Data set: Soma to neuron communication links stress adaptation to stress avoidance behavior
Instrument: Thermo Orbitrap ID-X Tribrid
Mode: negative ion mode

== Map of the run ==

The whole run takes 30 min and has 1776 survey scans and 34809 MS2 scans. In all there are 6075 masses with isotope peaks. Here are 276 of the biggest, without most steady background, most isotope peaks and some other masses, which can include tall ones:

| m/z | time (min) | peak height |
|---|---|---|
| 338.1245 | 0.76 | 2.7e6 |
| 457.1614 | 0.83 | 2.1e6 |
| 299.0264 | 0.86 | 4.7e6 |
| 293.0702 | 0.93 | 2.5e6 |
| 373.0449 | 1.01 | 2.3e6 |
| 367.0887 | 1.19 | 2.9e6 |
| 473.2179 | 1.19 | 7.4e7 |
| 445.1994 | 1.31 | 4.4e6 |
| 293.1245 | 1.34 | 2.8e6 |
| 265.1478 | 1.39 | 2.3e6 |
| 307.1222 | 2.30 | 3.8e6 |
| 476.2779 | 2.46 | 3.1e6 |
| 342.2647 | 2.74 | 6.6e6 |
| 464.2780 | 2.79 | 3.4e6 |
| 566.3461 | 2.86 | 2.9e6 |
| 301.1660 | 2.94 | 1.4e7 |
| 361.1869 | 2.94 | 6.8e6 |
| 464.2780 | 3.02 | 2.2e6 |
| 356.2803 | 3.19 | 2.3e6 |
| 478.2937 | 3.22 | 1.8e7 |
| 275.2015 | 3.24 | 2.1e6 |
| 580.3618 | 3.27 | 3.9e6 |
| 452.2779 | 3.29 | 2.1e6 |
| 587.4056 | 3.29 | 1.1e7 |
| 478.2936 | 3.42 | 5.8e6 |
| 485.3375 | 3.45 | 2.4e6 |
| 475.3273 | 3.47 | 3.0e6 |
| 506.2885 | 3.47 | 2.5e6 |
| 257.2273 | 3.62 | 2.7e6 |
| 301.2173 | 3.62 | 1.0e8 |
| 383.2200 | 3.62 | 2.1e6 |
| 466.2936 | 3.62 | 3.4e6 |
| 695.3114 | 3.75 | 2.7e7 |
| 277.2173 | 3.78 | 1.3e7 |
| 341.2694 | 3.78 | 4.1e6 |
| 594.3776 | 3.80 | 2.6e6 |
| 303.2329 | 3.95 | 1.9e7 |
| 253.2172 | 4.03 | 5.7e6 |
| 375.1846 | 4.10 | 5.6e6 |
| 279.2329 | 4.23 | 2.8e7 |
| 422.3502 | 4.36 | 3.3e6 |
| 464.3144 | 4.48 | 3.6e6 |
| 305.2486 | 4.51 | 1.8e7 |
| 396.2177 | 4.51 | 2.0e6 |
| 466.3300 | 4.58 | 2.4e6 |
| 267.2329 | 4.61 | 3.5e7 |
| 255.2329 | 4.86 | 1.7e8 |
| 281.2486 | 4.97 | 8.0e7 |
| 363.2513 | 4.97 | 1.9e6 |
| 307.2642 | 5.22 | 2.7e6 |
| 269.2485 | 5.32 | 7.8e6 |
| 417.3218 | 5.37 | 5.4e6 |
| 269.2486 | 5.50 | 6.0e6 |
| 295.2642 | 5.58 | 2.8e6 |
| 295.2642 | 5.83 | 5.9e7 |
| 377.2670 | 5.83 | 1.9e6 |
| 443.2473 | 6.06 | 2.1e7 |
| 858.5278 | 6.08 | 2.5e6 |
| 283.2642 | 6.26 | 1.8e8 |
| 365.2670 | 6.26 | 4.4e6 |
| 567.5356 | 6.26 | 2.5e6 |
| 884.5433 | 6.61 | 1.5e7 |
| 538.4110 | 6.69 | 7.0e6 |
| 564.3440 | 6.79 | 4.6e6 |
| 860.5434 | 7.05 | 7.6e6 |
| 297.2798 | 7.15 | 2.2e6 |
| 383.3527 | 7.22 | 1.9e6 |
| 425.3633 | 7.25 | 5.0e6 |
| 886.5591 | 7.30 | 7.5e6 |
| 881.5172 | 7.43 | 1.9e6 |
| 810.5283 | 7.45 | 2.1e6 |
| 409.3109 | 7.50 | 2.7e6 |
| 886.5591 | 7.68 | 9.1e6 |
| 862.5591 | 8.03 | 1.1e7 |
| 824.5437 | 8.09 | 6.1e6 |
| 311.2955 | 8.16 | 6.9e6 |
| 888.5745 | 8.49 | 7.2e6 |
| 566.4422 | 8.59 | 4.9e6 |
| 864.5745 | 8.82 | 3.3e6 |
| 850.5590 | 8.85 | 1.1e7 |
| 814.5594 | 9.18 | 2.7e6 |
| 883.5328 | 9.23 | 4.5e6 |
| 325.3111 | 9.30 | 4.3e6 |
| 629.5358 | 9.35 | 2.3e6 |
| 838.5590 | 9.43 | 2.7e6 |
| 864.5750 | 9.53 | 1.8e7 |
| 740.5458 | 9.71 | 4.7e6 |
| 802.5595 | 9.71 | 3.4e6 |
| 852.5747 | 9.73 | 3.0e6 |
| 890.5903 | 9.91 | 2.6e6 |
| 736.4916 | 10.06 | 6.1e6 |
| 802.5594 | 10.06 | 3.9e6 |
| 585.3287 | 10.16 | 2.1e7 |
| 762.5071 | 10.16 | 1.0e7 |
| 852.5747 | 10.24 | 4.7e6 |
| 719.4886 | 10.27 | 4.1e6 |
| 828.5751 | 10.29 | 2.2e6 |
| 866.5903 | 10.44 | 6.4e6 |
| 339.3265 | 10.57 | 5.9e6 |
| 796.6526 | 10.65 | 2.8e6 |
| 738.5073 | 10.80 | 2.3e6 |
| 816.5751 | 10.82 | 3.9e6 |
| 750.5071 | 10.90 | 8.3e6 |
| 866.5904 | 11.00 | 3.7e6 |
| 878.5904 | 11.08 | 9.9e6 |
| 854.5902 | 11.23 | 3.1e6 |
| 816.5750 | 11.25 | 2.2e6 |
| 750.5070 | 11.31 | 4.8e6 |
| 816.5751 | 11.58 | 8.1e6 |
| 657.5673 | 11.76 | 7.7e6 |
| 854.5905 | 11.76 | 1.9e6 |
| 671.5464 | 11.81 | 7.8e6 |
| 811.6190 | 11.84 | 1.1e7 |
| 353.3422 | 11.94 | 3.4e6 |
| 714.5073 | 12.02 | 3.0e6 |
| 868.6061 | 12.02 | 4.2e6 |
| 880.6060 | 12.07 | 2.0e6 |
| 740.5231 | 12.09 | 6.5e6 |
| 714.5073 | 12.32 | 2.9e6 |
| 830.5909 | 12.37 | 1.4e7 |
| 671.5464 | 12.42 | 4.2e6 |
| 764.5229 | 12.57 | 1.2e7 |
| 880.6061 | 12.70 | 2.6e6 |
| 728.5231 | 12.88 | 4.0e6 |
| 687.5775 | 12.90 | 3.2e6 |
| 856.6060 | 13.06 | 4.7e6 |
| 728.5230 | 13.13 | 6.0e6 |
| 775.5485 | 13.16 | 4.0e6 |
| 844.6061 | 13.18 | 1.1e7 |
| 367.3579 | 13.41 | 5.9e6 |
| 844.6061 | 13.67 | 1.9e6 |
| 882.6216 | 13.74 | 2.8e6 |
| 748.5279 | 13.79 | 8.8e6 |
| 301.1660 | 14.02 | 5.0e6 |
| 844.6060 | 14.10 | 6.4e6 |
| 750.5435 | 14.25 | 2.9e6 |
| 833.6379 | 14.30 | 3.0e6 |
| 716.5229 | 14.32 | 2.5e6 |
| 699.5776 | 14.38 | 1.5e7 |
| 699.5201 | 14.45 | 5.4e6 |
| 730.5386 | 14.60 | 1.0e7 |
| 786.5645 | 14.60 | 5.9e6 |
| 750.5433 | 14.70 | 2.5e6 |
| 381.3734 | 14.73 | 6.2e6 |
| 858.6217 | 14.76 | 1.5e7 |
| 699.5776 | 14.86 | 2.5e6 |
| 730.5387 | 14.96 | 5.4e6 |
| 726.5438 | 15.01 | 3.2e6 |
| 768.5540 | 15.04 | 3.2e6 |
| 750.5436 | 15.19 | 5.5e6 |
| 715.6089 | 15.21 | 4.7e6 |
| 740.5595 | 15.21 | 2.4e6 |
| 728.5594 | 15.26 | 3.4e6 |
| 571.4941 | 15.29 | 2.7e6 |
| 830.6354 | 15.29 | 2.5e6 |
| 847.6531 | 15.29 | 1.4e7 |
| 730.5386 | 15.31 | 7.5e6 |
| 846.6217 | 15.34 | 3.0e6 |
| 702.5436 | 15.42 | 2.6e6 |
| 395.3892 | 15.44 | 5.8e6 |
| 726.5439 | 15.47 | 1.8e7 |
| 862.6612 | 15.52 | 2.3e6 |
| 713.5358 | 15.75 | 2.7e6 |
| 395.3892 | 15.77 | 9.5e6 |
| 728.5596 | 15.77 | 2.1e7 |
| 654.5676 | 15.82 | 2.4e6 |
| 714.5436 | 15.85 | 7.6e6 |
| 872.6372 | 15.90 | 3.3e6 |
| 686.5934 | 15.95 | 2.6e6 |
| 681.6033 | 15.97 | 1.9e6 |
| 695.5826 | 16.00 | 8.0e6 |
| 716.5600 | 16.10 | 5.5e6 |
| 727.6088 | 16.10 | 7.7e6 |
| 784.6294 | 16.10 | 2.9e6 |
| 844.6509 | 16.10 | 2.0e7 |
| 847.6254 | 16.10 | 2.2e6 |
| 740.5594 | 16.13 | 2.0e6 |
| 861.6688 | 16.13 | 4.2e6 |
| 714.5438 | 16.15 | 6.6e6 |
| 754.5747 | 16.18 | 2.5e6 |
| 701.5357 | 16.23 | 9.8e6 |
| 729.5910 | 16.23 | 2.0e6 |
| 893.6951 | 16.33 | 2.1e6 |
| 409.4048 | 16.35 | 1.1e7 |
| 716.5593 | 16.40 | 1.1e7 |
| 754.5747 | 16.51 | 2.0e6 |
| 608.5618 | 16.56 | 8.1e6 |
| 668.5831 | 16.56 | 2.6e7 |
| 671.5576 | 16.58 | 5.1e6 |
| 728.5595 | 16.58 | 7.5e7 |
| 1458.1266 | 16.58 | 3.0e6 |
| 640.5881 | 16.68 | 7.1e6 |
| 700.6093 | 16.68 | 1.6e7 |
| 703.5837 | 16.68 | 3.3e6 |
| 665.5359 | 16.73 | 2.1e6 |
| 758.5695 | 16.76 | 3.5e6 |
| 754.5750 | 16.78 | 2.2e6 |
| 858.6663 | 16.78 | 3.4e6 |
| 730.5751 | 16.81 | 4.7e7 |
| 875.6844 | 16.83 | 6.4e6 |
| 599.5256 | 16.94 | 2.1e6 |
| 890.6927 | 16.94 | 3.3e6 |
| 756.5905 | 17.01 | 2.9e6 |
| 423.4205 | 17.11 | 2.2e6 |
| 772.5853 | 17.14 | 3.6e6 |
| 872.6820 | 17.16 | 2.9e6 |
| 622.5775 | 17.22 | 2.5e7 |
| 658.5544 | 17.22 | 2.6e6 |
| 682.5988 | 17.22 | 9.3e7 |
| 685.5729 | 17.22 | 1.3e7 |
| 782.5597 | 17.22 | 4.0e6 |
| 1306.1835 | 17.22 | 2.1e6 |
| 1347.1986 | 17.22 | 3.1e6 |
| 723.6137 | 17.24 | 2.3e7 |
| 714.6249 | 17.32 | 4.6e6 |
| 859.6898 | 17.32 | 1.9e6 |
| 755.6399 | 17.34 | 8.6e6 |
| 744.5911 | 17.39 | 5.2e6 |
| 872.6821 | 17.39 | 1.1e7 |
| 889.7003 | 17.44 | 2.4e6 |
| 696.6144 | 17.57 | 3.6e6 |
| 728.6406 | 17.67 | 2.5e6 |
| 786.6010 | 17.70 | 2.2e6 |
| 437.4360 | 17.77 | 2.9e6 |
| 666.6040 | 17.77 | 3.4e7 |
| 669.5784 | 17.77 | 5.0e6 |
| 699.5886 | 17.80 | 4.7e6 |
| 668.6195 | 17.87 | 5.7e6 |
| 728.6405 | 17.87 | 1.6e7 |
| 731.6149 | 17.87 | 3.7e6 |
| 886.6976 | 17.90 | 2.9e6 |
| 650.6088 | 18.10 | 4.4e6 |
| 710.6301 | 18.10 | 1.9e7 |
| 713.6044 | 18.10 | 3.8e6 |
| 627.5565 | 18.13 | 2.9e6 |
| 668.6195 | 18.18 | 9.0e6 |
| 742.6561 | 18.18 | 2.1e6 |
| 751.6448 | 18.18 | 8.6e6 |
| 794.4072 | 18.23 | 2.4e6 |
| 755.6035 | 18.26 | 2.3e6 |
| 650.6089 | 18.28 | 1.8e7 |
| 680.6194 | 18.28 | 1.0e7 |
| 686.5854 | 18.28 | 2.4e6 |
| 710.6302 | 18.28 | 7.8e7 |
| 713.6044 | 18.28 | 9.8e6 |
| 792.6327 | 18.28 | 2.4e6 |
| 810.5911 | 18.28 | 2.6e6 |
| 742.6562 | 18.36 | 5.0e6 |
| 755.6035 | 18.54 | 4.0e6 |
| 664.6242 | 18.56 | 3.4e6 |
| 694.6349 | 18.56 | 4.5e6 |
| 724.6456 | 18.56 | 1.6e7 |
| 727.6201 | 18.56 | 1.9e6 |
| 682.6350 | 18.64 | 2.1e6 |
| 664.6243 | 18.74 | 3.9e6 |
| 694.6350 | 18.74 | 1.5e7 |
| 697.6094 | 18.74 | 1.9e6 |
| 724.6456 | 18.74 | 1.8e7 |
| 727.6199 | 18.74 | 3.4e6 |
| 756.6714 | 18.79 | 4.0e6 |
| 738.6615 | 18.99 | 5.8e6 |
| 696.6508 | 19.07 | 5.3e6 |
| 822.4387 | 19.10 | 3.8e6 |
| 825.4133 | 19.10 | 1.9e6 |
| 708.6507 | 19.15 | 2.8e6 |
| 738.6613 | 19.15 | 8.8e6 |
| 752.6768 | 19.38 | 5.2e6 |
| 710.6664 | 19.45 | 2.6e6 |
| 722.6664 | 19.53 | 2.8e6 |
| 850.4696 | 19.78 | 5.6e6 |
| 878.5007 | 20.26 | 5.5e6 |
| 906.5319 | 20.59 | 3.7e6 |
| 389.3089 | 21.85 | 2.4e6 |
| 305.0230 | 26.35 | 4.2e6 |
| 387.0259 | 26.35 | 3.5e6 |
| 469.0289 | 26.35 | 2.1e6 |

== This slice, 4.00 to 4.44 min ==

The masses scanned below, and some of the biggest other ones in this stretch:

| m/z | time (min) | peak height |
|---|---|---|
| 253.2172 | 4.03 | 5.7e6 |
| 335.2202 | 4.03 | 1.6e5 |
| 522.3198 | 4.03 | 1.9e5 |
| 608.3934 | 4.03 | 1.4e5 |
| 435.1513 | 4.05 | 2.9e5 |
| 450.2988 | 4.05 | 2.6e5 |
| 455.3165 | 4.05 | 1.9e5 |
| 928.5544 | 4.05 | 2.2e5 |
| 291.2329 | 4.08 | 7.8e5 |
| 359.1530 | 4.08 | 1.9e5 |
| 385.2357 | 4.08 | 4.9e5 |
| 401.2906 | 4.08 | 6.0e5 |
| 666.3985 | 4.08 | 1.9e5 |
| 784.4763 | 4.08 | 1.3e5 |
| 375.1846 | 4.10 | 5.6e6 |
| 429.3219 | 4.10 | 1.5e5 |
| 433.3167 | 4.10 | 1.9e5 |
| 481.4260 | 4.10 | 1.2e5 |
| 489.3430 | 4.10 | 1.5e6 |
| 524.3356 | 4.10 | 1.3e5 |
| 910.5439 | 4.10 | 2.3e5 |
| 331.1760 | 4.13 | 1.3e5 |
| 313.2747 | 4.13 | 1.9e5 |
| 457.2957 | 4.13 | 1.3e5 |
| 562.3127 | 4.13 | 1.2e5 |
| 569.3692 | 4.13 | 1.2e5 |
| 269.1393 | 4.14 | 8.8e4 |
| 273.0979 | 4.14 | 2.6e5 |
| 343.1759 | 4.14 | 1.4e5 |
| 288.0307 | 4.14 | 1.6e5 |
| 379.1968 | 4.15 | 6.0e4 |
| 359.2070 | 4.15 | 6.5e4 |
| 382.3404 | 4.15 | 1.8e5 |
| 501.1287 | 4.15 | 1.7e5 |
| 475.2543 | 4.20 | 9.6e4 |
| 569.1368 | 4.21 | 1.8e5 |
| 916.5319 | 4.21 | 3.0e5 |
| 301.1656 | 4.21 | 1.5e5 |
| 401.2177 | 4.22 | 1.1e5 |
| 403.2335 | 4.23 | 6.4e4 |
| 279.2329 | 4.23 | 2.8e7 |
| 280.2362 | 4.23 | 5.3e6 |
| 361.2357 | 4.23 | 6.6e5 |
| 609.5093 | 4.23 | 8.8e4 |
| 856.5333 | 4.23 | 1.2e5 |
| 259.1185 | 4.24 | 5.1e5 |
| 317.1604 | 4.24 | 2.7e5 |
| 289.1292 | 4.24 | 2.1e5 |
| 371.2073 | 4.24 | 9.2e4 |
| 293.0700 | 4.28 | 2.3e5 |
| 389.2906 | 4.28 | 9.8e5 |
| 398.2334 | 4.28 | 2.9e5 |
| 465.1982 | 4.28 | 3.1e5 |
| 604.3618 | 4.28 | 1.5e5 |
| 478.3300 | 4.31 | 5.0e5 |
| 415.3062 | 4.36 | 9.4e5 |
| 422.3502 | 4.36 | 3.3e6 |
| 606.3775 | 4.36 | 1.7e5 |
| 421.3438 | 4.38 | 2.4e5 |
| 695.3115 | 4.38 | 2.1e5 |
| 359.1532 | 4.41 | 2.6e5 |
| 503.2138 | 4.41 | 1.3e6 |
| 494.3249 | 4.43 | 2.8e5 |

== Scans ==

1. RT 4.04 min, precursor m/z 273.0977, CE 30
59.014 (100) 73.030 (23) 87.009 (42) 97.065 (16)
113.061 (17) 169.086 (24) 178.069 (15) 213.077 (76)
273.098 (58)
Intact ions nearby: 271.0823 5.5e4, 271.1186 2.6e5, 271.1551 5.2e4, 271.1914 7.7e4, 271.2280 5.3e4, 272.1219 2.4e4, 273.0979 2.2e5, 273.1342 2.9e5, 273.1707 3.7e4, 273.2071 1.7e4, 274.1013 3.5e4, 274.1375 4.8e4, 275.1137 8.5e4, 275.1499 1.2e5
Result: Ion formula C12H17O7-; adduct and structure open. (p = 0.99).
Peak assignments:
59.014 C2H3O2-
73.030 C3H5O2-
87.009 C3H3O3-
97.065 C6H9O-
113.061 C6H9O2-
169.086 C9H13O3-
213.077 C10H13O5- loss of C2H4O2
273.098 precursor

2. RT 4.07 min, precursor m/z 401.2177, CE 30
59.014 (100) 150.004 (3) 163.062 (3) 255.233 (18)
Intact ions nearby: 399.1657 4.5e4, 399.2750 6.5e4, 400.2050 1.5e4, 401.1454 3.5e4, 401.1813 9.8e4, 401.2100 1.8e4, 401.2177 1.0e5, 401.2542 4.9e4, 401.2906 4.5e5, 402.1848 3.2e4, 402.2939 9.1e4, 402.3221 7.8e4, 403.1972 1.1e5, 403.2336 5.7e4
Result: Ion formula C20H33O8-; adduct and structure open. (p = 1.00).
Peak assignments:
59.014 C2H3O2-
255.233 C16H31O2-

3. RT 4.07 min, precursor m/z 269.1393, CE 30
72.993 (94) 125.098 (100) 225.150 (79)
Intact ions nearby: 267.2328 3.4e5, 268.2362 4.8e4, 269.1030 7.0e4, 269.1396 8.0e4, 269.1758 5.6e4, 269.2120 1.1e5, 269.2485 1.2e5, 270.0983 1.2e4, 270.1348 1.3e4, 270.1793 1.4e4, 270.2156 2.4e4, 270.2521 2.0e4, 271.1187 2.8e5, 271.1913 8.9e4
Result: Ion formula C14H21O5-; adduct and structure open. (p = 0.98).
Peak assignments:
72.993 C2HO3-
125.098 C8H13O-
225.150 C13H21O3- loss of CO2

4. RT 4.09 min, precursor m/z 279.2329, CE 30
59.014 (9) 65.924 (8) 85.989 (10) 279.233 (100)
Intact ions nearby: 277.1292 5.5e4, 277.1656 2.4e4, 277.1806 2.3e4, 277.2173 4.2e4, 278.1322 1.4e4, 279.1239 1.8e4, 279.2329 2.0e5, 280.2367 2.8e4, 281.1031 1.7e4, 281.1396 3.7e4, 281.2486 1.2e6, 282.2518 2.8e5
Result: Ion formula C18H31O2-; adduct and structure open. This ion alone may not settle the call.

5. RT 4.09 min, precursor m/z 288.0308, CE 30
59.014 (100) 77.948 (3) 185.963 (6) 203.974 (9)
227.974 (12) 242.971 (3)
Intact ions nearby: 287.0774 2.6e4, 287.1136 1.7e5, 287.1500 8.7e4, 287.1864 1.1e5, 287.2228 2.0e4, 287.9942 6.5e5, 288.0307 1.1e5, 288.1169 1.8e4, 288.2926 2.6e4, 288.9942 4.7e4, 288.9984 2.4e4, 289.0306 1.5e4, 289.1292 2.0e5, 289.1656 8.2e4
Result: Tentative formulas, best first: C11H12Cl2N3O2- 0.85. The first would be C11H13Cl2N3O2 as [M-H]-. If C11H12Cl2N3O2-: fragment formulas: 227.974 C8H4Cl2N3O-, 203.974 C6H4Cl2N3O-, 185.963 C6H2Cl2N3-, 59.014 C2H3O2-. The spectrum may be mixed.

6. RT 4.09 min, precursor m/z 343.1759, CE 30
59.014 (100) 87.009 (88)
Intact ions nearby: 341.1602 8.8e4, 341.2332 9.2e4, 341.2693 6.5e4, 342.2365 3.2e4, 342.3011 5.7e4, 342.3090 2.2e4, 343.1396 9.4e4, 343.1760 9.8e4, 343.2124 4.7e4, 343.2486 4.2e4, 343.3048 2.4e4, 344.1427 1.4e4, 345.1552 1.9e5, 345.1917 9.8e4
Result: Ion formula C17H27O7-; adduct and structure open. (p = 0.99).
Peak assignments:
59.014 C2H3O2-
87.009 C3H3O3-

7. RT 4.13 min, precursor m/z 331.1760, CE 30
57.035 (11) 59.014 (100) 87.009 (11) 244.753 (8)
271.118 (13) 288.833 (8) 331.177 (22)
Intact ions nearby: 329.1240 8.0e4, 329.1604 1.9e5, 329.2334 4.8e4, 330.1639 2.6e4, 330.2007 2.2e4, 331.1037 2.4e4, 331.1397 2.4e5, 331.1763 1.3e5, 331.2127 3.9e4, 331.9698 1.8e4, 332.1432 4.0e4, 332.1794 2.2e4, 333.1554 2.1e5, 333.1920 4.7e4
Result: Ion formula C16H27O7-; adduct and structure open. (p = 0.98).
Peak assignments:
57.035 C3H5O-
59.014 C2H3O2-
87.009 C3H3O3-
271.118 C13H19O6- loss of C3H8O
331.177 precursor

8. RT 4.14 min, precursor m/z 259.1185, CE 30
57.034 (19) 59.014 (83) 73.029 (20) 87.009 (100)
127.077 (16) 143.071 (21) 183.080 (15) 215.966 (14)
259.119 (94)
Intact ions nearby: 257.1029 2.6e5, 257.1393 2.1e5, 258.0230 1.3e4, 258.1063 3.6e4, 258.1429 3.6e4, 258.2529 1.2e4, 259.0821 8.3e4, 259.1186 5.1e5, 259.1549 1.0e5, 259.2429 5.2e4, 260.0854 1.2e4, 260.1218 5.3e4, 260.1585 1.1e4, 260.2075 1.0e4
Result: Ion formula C12H19O6-; adduct and structure open. (p = 1.00).
Peak assignments:
57.034 C3H5O-
59.014 C2H3O2-
73.029 C3H5O2-
87.009 C3H3O3-
127.077 C7H11O2-
143.071 C7H11O3-
259.119 precursor

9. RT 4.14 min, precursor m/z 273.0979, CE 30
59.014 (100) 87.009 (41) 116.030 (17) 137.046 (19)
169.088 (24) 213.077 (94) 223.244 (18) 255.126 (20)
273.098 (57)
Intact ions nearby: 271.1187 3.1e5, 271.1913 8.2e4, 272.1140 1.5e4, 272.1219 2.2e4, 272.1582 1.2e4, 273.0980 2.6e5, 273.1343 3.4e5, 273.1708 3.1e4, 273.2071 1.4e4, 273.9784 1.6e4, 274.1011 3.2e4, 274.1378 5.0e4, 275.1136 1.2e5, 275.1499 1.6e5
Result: Ion formula C12H17O7-; adduct and structure open. (p = 0.98).
Peak assignments:
59.014 C2H3O2-
87.009 C3H3O3-
137.046 C4H9O5-
169.088 C9H13O3-
213.077 C10H13O5- loss of C2H4O2
273.098 precursor

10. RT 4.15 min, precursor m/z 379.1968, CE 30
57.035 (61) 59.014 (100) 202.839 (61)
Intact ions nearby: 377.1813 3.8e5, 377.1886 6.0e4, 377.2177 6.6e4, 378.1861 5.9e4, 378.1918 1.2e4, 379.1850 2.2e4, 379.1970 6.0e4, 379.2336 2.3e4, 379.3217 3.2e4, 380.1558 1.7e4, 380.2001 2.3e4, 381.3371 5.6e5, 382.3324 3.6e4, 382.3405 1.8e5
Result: Ion formula C17H31O9-; adduct and structure open. This ion alone may not settle the call. (p = 0.95).
Peak assignments:
57.035 C3H5O-
59.014 C2H3O2-

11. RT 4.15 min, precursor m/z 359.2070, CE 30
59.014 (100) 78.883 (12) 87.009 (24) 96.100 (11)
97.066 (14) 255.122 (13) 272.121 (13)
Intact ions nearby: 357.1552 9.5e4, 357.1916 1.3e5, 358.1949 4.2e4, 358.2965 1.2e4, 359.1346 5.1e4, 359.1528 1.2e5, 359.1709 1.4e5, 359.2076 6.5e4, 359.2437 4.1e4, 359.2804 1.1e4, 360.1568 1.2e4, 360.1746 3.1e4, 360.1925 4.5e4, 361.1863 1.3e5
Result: Ion formula C18H31O7-; adduct and structure open. (p = 0.98).
Peak assignments:
59.014 C2H3O2-
87.009 C3H3O3-
97.066 C6H9O-

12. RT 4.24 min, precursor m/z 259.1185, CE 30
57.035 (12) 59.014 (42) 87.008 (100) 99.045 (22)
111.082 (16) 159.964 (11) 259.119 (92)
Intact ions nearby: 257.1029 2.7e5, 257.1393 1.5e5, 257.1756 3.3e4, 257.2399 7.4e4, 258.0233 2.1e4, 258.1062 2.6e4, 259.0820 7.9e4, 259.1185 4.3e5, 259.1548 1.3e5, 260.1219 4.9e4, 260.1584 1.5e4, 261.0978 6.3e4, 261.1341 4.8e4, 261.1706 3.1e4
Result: Ion formula C12H19O6-; adduct and structure open. (p = 1.00).
Peak assignments:
57.035 C3H5O-
59.014 C2H3O2-
87.008 C3H3O3-
99.045 C5H7O2-
111.082 C7H11O-
259.119 precursor

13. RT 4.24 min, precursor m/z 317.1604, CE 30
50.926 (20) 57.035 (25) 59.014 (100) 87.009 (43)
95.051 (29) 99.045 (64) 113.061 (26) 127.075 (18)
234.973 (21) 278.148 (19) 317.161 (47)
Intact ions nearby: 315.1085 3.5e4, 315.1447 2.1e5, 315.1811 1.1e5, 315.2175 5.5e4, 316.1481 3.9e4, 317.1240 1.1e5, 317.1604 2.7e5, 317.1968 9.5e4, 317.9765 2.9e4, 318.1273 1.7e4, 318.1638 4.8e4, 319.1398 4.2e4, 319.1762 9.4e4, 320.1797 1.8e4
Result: Ion formula C15H25O7-; adduct and structure open. (p = 0.92).
Peak assignments:
57.035 C3H5O-
59.014 C2H3O2-
87.009 C3H3O3-
95.051 C6H7O-
99.045 C5H7O2-
113.061 C6H9O2-
317.161 precursor

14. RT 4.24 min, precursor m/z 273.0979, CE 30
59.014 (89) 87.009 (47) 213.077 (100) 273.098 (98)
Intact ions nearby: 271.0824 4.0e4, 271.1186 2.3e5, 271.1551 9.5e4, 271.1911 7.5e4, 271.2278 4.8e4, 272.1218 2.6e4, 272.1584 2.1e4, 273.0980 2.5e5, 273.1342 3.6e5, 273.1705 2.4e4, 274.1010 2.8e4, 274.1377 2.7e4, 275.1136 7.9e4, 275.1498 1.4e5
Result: Ion formula C12H17O7-; adduct and structure open. (p = 0.99).
Peak assignments:
59.014 C2H3O2-
87.009 C3H3O3-
213.077 C10H13O5- loss of C2H4O2
273.098 precursor

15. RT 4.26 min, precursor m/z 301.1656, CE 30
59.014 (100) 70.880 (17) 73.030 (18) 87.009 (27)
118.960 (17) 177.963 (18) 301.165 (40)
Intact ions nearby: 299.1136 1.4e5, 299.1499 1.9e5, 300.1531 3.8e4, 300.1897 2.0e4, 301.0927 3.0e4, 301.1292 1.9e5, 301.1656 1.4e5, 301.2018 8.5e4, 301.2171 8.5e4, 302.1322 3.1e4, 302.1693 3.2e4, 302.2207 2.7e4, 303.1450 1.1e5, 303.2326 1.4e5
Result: Ion formula C15H25O6-; adduct and structure open. (p = 1.00).
Peak assignments:
59.014 C2H3O2-
73.030 C3H5O2-
87.009 C3H3O3-
301.165 precursor

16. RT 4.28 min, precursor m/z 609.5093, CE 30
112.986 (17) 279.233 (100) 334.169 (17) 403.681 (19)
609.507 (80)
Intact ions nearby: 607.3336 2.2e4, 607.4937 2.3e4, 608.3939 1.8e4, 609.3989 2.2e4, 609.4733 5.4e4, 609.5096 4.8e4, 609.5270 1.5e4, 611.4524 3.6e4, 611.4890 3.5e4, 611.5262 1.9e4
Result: Ion formula C37H69O6-; adduct and structure open. (p = 0.91).
Peak assignments:
279.233 C18H31O2-
609.507 precursor

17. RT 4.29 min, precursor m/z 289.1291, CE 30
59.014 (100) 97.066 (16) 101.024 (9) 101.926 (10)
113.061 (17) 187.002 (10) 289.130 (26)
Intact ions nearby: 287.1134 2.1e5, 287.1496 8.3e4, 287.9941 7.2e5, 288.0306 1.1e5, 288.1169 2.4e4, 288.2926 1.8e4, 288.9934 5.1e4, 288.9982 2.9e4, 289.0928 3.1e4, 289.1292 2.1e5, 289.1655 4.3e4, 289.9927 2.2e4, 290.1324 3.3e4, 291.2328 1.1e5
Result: Ion formula C13H21O7-; adduct and structure open. (p = 0.99).
Peak assignments:
59.014 C2H3O2-
97.066 C6H9O-
101.024 C4H5O3-
113.061 C6H9O2-
289.130 precursor

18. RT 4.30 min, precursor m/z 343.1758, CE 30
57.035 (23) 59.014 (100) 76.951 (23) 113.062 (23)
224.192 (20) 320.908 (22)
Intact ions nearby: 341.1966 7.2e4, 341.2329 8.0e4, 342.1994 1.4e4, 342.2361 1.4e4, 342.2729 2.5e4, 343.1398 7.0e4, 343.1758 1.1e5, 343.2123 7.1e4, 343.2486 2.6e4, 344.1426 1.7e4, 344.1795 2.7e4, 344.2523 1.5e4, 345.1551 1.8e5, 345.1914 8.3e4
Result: Ion formula C17H27O7-; adduct and structure open. (p = 0.99).
Peak assignments:
57.035 C3H5O-
59.014 C2H3O2-
113.062 C6H9O2-

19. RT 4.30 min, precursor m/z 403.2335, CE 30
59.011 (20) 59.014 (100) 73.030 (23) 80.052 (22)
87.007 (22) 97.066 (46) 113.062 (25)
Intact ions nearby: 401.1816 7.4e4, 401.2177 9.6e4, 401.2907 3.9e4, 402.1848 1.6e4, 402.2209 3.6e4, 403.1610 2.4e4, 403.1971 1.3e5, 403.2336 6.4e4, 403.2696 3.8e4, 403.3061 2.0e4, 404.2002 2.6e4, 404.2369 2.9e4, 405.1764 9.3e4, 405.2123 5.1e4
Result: Ion formula C20H35O8-; adduct and structure open. (p = 0.91).
Peak assignments:
59.014 C2H3O2-
73.030 C3H5O2-
97.066 C6H9O-
113.062 C6H9O2-

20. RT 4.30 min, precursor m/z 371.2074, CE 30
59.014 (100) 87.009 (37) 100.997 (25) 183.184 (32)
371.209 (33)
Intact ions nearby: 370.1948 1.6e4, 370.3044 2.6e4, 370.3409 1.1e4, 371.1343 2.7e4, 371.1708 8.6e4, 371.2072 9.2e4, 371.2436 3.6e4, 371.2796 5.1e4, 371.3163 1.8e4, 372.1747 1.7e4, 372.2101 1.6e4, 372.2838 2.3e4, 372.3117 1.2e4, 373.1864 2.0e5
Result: Ion formula C19H31O7-; adduct and structure open. (p = 0.91).
Peak assignments:
59.014 C2H3O2-
87.009 C3H3O3-
371.209 precursor

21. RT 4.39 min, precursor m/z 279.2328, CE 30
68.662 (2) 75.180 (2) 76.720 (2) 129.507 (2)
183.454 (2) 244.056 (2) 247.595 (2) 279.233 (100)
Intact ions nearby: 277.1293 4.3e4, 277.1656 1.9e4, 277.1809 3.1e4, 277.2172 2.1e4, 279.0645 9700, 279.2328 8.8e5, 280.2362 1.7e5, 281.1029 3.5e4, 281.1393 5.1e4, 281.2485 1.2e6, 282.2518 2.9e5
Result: Ion formula probably C18H31O2-. This scan alone may not settle the call.

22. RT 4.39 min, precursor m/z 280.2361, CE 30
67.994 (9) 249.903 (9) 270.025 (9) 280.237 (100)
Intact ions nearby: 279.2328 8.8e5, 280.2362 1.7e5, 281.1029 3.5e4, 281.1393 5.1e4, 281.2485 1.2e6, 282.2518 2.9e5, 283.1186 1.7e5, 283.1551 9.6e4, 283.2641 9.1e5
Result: Ion formula probably C18H31O2-. What was isolated is the M+1 isotope of that ion.

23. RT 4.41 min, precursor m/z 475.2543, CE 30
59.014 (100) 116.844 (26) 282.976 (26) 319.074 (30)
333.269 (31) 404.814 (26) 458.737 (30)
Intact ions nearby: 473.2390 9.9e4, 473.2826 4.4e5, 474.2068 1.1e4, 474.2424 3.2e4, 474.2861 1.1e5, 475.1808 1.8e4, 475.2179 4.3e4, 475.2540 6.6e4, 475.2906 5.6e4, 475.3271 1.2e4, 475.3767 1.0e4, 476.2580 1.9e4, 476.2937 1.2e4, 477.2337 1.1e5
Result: Ion formula probably C23H39O10-. This scan alone may not settle the call. The spectrum may be mixed.

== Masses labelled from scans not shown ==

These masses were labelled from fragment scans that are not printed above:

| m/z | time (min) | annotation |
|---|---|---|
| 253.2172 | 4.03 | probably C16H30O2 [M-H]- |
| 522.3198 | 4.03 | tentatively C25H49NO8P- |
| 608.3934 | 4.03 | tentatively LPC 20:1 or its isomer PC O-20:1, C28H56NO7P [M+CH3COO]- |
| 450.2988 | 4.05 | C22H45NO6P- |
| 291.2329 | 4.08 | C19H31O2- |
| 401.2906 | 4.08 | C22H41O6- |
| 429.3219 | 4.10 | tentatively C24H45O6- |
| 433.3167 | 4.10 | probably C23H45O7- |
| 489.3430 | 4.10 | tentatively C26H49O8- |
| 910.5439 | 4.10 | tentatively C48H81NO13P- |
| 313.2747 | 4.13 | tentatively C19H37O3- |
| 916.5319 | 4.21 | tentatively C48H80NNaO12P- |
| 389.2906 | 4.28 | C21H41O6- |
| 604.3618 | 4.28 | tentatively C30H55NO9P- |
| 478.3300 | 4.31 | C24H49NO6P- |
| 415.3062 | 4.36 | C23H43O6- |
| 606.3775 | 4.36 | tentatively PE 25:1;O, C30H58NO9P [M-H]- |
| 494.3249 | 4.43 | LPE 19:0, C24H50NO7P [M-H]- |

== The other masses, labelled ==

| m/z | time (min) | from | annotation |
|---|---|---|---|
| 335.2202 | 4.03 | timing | probably [M-H+CH3COONa]- of the molecule that gives 253.2172 (C16H30O2) |
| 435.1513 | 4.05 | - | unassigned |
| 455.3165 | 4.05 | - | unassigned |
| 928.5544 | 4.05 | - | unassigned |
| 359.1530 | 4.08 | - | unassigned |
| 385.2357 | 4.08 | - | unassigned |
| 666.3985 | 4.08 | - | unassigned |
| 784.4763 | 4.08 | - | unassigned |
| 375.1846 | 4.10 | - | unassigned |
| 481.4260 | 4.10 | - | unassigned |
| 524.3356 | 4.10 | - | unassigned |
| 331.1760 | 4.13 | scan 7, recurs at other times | C16H27O7- (perhaps background, or a peak's tail) |
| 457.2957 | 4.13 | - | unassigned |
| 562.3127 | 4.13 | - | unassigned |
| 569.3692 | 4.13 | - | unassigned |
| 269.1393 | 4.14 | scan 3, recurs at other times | C14H21O5- (perhaps background, or a peak's tail) |
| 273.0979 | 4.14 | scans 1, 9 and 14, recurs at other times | C12H17O7- (perhaps background, or a peak's tail) |
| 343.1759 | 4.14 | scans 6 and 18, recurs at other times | C17H27O7- (perhaps background, or a peak's tail) |
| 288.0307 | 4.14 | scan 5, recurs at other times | unassigned (perhaps background, or a peak's tail) |
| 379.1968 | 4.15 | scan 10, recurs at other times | probably C17H31O9- (perhaps background, or a peak's tail) |
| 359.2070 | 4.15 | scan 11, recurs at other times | C18H31O7- (perhaps background, or a peak's tail) |
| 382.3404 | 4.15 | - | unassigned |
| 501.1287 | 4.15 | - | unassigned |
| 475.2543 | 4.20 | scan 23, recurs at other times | tentatively C23H39O10- (the spectrum may be mixed) (perhaps background, or a peak's tail) |
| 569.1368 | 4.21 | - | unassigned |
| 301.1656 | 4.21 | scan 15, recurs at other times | C15H25O6- (perhaps background, or a peak's tail) |
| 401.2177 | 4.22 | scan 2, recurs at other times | C20H33O8- (perhaps background, or a peak's tail) |
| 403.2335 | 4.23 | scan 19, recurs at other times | C20H35O8- (perhaps background, or a peak's tail) |
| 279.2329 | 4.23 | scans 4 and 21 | probably C18H31O2- |
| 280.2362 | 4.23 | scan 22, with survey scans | probably an isotope peak of 279.2329 |
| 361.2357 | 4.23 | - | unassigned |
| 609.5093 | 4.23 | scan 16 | C37H69O6- |
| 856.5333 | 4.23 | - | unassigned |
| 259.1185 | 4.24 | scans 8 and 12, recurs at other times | C12H19O6- (perhaps background, or a peak's tail) |
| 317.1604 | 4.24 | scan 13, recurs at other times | C15H25O7- (perhaps background, or a peak's tail) |
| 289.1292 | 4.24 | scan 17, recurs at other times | C13H21O7- (perhaps background, or a peak's tail) |
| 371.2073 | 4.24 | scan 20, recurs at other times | C19H31O7- (perhaps background, or a peak's tail) |
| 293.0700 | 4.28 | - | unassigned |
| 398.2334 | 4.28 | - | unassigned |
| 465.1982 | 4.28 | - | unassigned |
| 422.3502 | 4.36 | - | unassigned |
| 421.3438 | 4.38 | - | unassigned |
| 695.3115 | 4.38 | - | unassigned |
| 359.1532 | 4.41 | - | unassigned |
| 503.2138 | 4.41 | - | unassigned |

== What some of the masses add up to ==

- At 4.03 min, 2 masses probably come from one molecule, C16H30O2: 253.2172 [M-H]- and 335.2202 [M-H+CH3COONa]-.